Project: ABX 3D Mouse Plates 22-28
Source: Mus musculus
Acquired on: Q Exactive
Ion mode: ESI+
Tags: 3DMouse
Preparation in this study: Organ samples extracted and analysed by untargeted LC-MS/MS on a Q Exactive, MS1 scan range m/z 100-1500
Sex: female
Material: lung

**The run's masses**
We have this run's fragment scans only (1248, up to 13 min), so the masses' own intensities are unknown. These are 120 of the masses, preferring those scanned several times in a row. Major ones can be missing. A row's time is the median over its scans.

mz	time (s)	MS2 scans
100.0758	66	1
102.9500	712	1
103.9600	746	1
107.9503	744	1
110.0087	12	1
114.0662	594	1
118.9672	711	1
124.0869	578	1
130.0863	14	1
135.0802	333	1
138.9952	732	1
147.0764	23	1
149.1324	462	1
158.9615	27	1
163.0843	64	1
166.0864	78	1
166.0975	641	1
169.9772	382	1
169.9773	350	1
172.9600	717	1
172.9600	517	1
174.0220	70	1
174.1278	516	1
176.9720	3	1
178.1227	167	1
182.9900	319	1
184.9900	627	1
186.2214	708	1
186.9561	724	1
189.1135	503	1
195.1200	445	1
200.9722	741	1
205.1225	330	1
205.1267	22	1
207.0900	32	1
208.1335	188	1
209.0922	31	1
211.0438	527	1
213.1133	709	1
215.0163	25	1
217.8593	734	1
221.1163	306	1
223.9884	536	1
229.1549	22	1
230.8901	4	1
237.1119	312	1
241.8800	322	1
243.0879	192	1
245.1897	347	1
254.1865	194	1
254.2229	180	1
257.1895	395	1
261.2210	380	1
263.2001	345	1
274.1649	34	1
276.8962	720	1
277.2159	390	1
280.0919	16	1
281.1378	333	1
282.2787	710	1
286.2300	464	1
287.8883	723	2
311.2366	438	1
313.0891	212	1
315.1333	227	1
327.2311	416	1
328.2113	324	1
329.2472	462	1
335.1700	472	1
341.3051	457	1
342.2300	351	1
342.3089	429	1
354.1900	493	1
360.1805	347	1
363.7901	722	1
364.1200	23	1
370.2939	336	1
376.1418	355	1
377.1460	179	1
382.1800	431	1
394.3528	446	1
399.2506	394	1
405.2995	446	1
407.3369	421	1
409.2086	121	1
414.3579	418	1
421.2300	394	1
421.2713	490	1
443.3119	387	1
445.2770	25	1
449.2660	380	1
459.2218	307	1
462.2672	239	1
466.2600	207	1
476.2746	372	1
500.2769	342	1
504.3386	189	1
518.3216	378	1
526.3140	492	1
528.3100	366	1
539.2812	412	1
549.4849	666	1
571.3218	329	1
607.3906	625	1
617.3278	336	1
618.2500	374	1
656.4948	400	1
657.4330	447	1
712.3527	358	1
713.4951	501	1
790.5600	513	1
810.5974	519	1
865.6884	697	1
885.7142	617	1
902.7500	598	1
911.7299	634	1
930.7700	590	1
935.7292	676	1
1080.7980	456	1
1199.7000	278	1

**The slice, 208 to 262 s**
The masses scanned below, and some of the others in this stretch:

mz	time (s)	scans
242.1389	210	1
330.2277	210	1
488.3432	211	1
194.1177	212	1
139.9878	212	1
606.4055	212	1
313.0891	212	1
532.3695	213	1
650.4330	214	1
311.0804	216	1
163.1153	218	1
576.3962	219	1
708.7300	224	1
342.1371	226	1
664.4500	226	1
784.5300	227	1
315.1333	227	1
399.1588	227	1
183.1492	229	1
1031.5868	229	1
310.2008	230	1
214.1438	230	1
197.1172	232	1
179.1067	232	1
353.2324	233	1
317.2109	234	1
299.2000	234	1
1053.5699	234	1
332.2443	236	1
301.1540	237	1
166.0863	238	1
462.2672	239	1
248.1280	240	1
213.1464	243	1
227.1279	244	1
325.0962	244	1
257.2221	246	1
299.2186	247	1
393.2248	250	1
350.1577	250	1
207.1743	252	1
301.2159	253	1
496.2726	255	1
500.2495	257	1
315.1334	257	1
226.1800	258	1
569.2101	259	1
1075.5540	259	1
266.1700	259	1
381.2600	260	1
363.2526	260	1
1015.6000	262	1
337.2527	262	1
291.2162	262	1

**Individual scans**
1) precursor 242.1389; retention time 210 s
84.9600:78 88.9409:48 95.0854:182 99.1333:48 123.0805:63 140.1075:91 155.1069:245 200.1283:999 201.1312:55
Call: Best ion formula, uncertain: C12H20NO4+. Likely class: Carboxylic acids and derivatives.
Peak formulas, by exact mass:
200.1283 C10H18NO3+ (C2H2O lost)
155.1069 C9H15O2+ (C3H5NO2 lost)
140.1075 C8H14NO+
123.0805 C8H11O+
95.0854 C7H11+

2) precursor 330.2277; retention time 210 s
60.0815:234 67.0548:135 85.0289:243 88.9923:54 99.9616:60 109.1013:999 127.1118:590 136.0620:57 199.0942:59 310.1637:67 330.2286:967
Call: Ion C17H32NO5+, likely [M+H]+ of C17H31NO5; structure open.
Peak formulas, by exact mass:
330.2286 C17H32NO5+ (precursor)
127.1118 C8H15O+
109.1013 C8H13+
85.0289 C4H5O2+
67.0548 C5H7+
60.0815 C3H10N+

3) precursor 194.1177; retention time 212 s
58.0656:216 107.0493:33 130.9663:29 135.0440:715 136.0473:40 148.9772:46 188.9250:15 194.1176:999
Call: Tentatively (4-carboxyphenyl)methyl-trimethylazanium, C[N+](C)(C)Cc1ccc(C(=O)O)cc1 (C11H16NO2, [M]+).
Structure candidates for C11H16NO2 [M]+, most likely first:
(4-carboxyphenyl)methyl-trimethylazanium, C[N+](C)(C)Cc1ccc(C(=O)O)cc1: 0.57
(3-carboxyphenyl)methyl-trimethylazanium, C[N+](C)(C)Cc1cccc(C(=O)O)c1: 0.06
other: 0.37
Peak formulas, by exact mass:
194.1176 C11H16NO2+ (precursor)
135.0440 C8H7O2+ (C3H9N lost)
107.0493 C7H7O+ (C4H9NO lost)
58.0656 C3H8N+

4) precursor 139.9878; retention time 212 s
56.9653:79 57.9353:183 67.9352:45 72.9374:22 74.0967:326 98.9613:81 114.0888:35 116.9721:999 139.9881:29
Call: Likely inorganic or metal-containing ion.

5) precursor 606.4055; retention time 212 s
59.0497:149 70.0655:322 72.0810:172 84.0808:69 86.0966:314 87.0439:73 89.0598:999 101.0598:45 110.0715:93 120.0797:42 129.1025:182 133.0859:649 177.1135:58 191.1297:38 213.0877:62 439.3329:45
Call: Best ion formula, uncertain: C27H60NO13+.
Peak formulas, by exact mass:
133.0859 C6H13O3+
101.0598 C5H9O2+
89.0598 C4H9O2+
87.0439 C4H7O2+
59.0497 C3H7O+

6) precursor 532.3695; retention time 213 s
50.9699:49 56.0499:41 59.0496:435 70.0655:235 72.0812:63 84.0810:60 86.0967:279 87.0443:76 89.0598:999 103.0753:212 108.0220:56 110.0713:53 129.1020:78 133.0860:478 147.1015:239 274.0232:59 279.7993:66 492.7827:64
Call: Best ion formula, uncertain: C24H54NO11+. This scan alone may not settle the call.
Peak formulas, by exact mass:
147.1015 C7H15O3+
133.0860 C6H13O3+
103.0753 C5H11O2+
89.0598 C4H9O2+
87.0443 C4H7O2+
59.0496 C3H7O+

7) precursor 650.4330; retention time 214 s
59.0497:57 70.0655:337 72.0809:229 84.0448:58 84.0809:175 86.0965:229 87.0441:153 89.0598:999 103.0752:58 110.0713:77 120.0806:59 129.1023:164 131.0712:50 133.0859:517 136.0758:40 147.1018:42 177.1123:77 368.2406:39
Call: Composition C29H64NO14+; not identified further. Likely class: Organooxygen compounds. This scan alone may not settle the call.
Peak formulas, by exact mass:
177.1123 C8H17O4+
147.1018 C7H15O3+
133.0859 C6H13O3+
131.0712 C6H11O3+
103.0752 C5H11O2+
89.0598 C4H9O2+
87.0441 C4H7O2+
59.0497 C3H7O+

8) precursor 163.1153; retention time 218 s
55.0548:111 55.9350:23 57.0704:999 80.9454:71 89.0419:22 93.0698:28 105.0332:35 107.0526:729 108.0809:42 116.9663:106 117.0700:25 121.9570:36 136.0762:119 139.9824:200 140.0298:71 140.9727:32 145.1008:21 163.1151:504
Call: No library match. Candidate ion formulas, none certain: C8H19OS+, score 0.47. Mass differences fit C4H8 to 107.0526. By mass alone: 57.0704 C4H9+.

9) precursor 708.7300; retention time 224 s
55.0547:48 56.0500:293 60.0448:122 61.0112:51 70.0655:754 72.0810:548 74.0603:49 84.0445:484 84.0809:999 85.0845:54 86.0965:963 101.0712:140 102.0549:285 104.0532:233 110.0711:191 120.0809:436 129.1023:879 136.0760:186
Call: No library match. No formula scored well. By mass alone: 136.0760 C8H10NO+, 129.1023 C6H13N2O+, 120.0809 C8H10N+, 110.0711 C5H8N3+, 102.0549 C4H8NO2+, 101.0712 C4H9N2O+, 86.0965 C5H12N+, 84.0809 C5H10N+, 84.0445 C4H6NO+, 72.0810 C4H10N+, 70.0655 C4H8N+, 60.0448 C2H6NO+, 56.0500 C3H6N+. Possible markers: 136.0760 (tyrosine immonium), 120.0809 (phenylalanine immonium), 110.0711 (histidine immonium).

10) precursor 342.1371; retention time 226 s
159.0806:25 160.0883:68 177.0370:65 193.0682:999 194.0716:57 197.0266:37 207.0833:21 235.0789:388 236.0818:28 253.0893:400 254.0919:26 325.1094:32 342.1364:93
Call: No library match. Candidate ion formulas, none certain: C16H24NO5S+, score 0.77. If right, neutral C16H23NO5S, [M+H]+. Under C16H24NO5S+: fragment formulas: 253.0893 C13H17O3S+, 235.0789 C13H15O2S+, 193.0682 C11H13OS+, 177.0370 C10H9OS+.

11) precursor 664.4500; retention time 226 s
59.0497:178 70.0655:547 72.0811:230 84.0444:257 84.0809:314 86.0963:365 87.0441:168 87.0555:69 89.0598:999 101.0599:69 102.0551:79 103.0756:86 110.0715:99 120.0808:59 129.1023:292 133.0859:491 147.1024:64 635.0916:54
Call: Best ion formula, uncertain: C30H66NO14+. This scan alone may not settle the call.
Peak formulas, by exact mass:
147.1024 C7H15O3+
133.0859 C6H13O3+
103.0756 C5H11O2+
101.0599 C5H9O2+
89.0598 C4H9O2+
87.0441 C4H7O2+
59.0497 C3H7O+

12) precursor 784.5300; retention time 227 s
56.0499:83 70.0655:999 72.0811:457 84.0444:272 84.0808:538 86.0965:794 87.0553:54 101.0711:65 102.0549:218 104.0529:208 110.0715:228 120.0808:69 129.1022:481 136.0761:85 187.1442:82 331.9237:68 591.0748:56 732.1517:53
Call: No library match. No formula scored well. By mass alone: 136.0761 C8H10NO+, 129.1022 C6H13N2O+, 120.0808 C8H10N+, 110.0715 C5H8N3+, 102.0549 C4H8NO2+, 101.0711 C4H9N2O+, 87.0553 C3H7N2O+, 86.0965 C5H12N+, 84.0808 C5H10N+, 84.0444 C4H6NO+, 72.0811 C4H10N+, 70.0655 C4H8N+, 56.0499 C3H6N+. Possible markers: 110.0715 (histidine immonium), 86.0965 (leucine or isoleucine immonium), 84.0808 (lysine or pipecolate immonium).

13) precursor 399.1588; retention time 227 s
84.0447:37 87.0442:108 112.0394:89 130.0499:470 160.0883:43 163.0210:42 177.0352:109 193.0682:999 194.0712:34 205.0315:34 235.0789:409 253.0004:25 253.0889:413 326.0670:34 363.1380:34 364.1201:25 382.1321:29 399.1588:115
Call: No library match. Candidate ion formulas, none certain: C18H27N2O6S+, score 0.48. By mass alone: 130.0499 C5H8NO3+, 112.0394 C5H6NO2+, 87.0442 C4H7O2+.

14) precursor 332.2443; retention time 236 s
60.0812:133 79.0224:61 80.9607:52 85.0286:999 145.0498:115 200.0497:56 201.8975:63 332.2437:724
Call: acylcarnitine; CAR 10:0;O; C17H33NO5; [M+H]+.
Peak formulas, by exact mass:
332.2437 C17H34NO5+ (precursor)
145.0498 C6H9O4+
85.0286 C4H5O2+
60.0812 C3H10N+

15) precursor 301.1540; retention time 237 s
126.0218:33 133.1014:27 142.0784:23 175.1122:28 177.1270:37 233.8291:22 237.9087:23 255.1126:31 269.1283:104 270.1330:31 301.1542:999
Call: Best ion formula, uncertain: C17H21N2O3+.
Peak formulas, by exact mass:
301.1542 C17H21N2O3+ (precursor)
269.1283 C16H17N2O2+ (CH4O lost)
255.1126 C15H15N2O2+ (C2H6O lost)
177.1270 C12H17O+
175.1122 C12H15O+
142.0784 C11H10+•
133.1014 C10H13+

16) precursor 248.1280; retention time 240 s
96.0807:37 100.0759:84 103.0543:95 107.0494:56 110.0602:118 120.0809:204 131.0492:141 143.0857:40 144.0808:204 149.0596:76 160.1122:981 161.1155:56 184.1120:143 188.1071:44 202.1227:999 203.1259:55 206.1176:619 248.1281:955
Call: Ion C14H18NO3+, likely [M+H]+ of C14H17NO3; structure open. Likely class: Carboxylic acids and derivatives.
Structure candidates for C14H17NO3 [M+H]+, most likely first:
2-(4-oxopent-2-en-2-ylamino)-3-phenylpropanoic acid, CC(=O)C=C(C)NC(Cc1ccccc1)C(=O)O: 0.44
other: 0.56
Peak formulas, by exact mass:
248.1281 C14H18NO3+ (precursor)
206.1176 C12H16NO2+ (C2H2O lost)
202.1227 C13H16NO+ (CH2O2 lost)
188.1071 C12H14NO+ (C2H4O2 lost)
184.1120 C13H14N+ (CH2O2 + H2O lost)
160.1122 C11H14N+ (C3H4O3 lost)
149.0596 C9H9O2+ (C5H9NO lost)
144.0808 C10H10N+
143.0857 C11H11+
131.0492 C9H7O+
120.0809 C8H10N+
110.0602 C6H8NO+
107.0494 C7H7O+
103.0543 C8H7+
100.0759 C5H10NO+

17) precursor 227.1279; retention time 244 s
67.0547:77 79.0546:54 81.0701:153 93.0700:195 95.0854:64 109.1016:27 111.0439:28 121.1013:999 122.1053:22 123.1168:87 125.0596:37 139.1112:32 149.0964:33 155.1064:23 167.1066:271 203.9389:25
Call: Ion C12H19O4+, likely [M+H]+ of C12H18O4; structure open.
Structure candidates for C12H18O4 [M+H]+, most likely first:
CC(=O)OC1CC2C(=O)OC(C)C2CC1C: 0.08
CC(=O)OCC12CCC(C)(C(=O)O1)C2(C)C: 0.06
other: 0.86
Peak formulas, by exact mass:
167.1066 C10H15O2+ (C2H4O2 lost)
123.1168 C9H15+
121.1013 C9H13+
95.0854 C7H11+
93.0700 C7H9+
81.0701 C6H9+
79.0546 C6H7+
67.0547 C5H7+

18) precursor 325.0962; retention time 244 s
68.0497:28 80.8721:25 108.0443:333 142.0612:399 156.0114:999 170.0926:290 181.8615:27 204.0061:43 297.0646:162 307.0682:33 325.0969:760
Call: Ion C13H17N4O4S+, likely [M+H]+ of C13H16N4O4S; structure open. Likely class: Benzene and substituted derivatives.
Structure candidates for C13H16N4O4S [M+H]+, most likely first:
CCOc1nc(NS(=O)(=O)c2ccc(N)cc2)cc(OC)n1 (in silico): 0.09
CCOc1cc(NS(=O)(=O)c2ccc(N)cc2)nc(OC)n1 (in silico): 0.05
CCOc1cc(OC)nc(NS(=O)(=O)c2ccc(N)cc2)n1 (in silico): 0.03
other: 0.83
Peak formulas, by exact mass:
325.0969 C13H17N4O4S+ (precursor)
297.0646 C11H13N4O4S+ (C2H4 lost)
170.0926 C7H12N3O2+
156.0114 C6H6NO2S+
142.0612 C5H8N3O2+
108.0443 C6H6NO+

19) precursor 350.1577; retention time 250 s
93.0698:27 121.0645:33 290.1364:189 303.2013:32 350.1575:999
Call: Best ion formula, uncertain: C16H25NNaO6+.
Peak formulas, by exact mass:
350.1575 C16H25NNaO6+ (precursor)
290.1364 C14H21NNaO4+ (C2H4O2 lost)
121.0645 C8H9O+
93.0698 C7H9+

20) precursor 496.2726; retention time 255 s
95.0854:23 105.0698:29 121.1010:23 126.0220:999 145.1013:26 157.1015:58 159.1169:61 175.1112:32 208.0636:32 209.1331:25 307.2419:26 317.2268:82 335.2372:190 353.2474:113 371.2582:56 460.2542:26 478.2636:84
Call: Ion C26H42NO6S+, likely [M+H]+ of C26H41NO6S; structure open.
Peak formulas, by exact mass:
478.2636 C26H40NO5S+ (H2O lost)
371.2582 C24H35O3+
353.2474 C24H33O2+
335.2372 C24H31O+
317.2268 C24H29+
159.1169 C12H15+
157.1015 C12H13+
126.0220 C2H8NO3S+

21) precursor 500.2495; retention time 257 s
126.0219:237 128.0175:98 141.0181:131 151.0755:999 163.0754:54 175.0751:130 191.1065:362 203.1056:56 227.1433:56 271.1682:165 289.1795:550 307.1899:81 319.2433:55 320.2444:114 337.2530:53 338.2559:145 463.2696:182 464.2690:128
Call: Ion C24H38NO10+, likely [M+NH4]+ of C24H34O10; structure open.
Peak formulas, by exact mass:
320.2444 C16H34NO5+
307.1899 C18H27O4+
289.1795 C18H25O3+
271.1682 C18H23O2+
227.1433 C16H19O+
191.1065 C12H15O2+
175.0751 C11H11O2+
163.0754 C10H11O2+
151.0755 C9H11O2+
141.0181 C6H5O4+

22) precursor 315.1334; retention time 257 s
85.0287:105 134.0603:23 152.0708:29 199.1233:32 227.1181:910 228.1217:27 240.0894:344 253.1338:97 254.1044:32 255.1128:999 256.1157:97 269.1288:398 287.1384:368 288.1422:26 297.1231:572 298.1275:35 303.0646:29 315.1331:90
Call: Ion C17H19N2O4+, likely [M+H]+ of C17H18N2O4; structure open.
Peak formulas, by exact mass:
315.1331 C17H19N2O4+ (precursor)
297.1231 C17H17N2O3+ (H2O lost)
287.1384 C16H19N2O3+ (CO lost)
269.1288 C16H17N2O2+ (CH2O2 lost)
255.1128 C15H15N2O2+ (C2H4O2 lost)
253.1338 C16H17N2O+ (CH2O3 lost)
240.0894 C14H12N2O2+•
227.1181 C14H15N2O+ (C3H4O3 lost)
85.0287 C4H5O2+

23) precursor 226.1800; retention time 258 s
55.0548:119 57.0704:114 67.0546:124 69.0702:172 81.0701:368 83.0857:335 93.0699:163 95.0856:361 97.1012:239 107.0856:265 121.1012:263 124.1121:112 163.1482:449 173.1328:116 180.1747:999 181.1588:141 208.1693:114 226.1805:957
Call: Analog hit: FA 13:1;O2 | [M+H-H2O]+ | delta -0.9840 | +HN -O. That gives C13H24NO2+. Likely change: O replaced by NH (such as acid to amide). Treat the relationship as a lead only.
Peak formulas, by exact mass:
226.1805 C13H24NO2+ (precursor)
181.1588 C12H21O+ (CH3NO lost)
180.1747 C12H22N+ (CH2O2 lost)
163.1482 C12H19+ (CH5NO2 lost)
124.1121 C8H14N+
121.1012 C9H13+
107.0856 C8H11+
97.1012 C7H13+
95.0856 C7H11+
93.0699 C7H9+
83.0857 C6H11+
81.0701 C6H9+
69.0702 C5H9+
67.0546 C5H7+
57.0704 C4H9+
55.0548 C4H7+

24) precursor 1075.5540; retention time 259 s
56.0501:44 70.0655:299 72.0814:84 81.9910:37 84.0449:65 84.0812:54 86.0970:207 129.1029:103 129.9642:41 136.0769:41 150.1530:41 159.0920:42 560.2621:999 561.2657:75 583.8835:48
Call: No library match. No formula scored well. By mass alone: 129.1029 C6H13N2O+, 86.0970 C5H12N+, 84.0812 C5H10N+, 84.0449 C4H6NO+, 72.0814 C4H10N+, 70.0655 C4H8N+. Possible markers: 86.0970 (leucine or isoleucine immonium), 70.0655 (proline immonium).

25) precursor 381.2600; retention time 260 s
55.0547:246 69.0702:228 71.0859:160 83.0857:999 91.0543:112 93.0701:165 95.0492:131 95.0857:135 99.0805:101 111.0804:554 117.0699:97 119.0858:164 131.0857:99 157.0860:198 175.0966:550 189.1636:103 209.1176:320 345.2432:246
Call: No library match. No formula scored well. By mass alone: 157.0860 C8H13O3+, 131.0857 C10H11+, 119.0858 C9H11+, 117.0699 C9H9+, 111.0804 C7H11O+, 99.0805 C6H11O+, 95.0857 C7H11+, 95.0492 C6H7O+, 93.0701 C7H9+, 91.0543 C7H7+, 83.0857 C6H11+, 71.0859 C5H11+, 69.0702 C5H9+, 55.0547 C4H7+.

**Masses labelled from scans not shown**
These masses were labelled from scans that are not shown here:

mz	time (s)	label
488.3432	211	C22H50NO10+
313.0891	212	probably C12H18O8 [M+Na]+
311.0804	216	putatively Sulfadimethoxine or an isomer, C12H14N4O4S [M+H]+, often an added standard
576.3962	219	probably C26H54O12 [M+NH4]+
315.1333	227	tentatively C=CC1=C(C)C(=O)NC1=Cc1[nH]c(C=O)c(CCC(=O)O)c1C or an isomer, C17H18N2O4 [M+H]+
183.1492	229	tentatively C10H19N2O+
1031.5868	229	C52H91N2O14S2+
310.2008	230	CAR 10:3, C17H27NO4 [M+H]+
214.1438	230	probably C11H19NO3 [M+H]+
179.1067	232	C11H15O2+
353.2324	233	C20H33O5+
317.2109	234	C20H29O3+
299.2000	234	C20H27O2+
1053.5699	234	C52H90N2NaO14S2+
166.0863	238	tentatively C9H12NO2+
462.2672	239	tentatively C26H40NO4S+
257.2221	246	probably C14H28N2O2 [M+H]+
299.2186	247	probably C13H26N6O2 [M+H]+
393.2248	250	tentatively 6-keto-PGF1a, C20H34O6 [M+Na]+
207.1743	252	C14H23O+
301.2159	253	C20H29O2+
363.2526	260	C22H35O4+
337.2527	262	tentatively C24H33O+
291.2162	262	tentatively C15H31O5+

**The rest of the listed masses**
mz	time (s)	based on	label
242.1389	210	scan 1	tentatively C12H20NO4+
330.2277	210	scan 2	probably C17H31NO5 [M+H]+
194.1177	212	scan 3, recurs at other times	tentatively (4-carboxyphenyl)methyl-trimethylazanium, C11H16NO2 [M]+, usually a lab contaminant (perhaps background, or a peak's tail)
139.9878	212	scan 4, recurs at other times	probably an inorganic or metal-containing ion (perhaps background, or a peak's tail)
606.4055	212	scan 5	tentatively C27H60NO13+
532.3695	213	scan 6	tentatively C24H54NO11+
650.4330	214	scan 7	probably C29H64NO14+
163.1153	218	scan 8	unassigned
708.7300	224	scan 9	unassigned
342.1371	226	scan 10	unassigned
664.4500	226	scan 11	tentatively C30H66NO14+
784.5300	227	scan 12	unassigned
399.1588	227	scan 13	unassigned
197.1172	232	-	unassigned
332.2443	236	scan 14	CAR 10:0;O, C17H33NO5 [M+H]+
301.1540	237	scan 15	tentatively C17H21N2O3+
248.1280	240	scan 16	probably C14H17NO3 [M+H]+
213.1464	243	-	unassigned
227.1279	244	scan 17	probably C12H18O4 [M+H]+
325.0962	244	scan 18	probably C13H16N4O4S [M+H]+
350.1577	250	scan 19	tentatively C16H25NNaO6+
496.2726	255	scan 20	probably C26H41NO6S [M+H]+
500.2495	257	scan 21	probably C24H34O10 [M+NH4]+
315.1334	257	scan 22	probably C17H18N2O4 [M+H]+
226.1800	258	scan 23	C13H24NO2+
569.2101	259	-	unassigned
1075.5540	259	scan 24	unassigned
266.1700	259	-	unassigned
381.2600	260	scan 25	unassigned
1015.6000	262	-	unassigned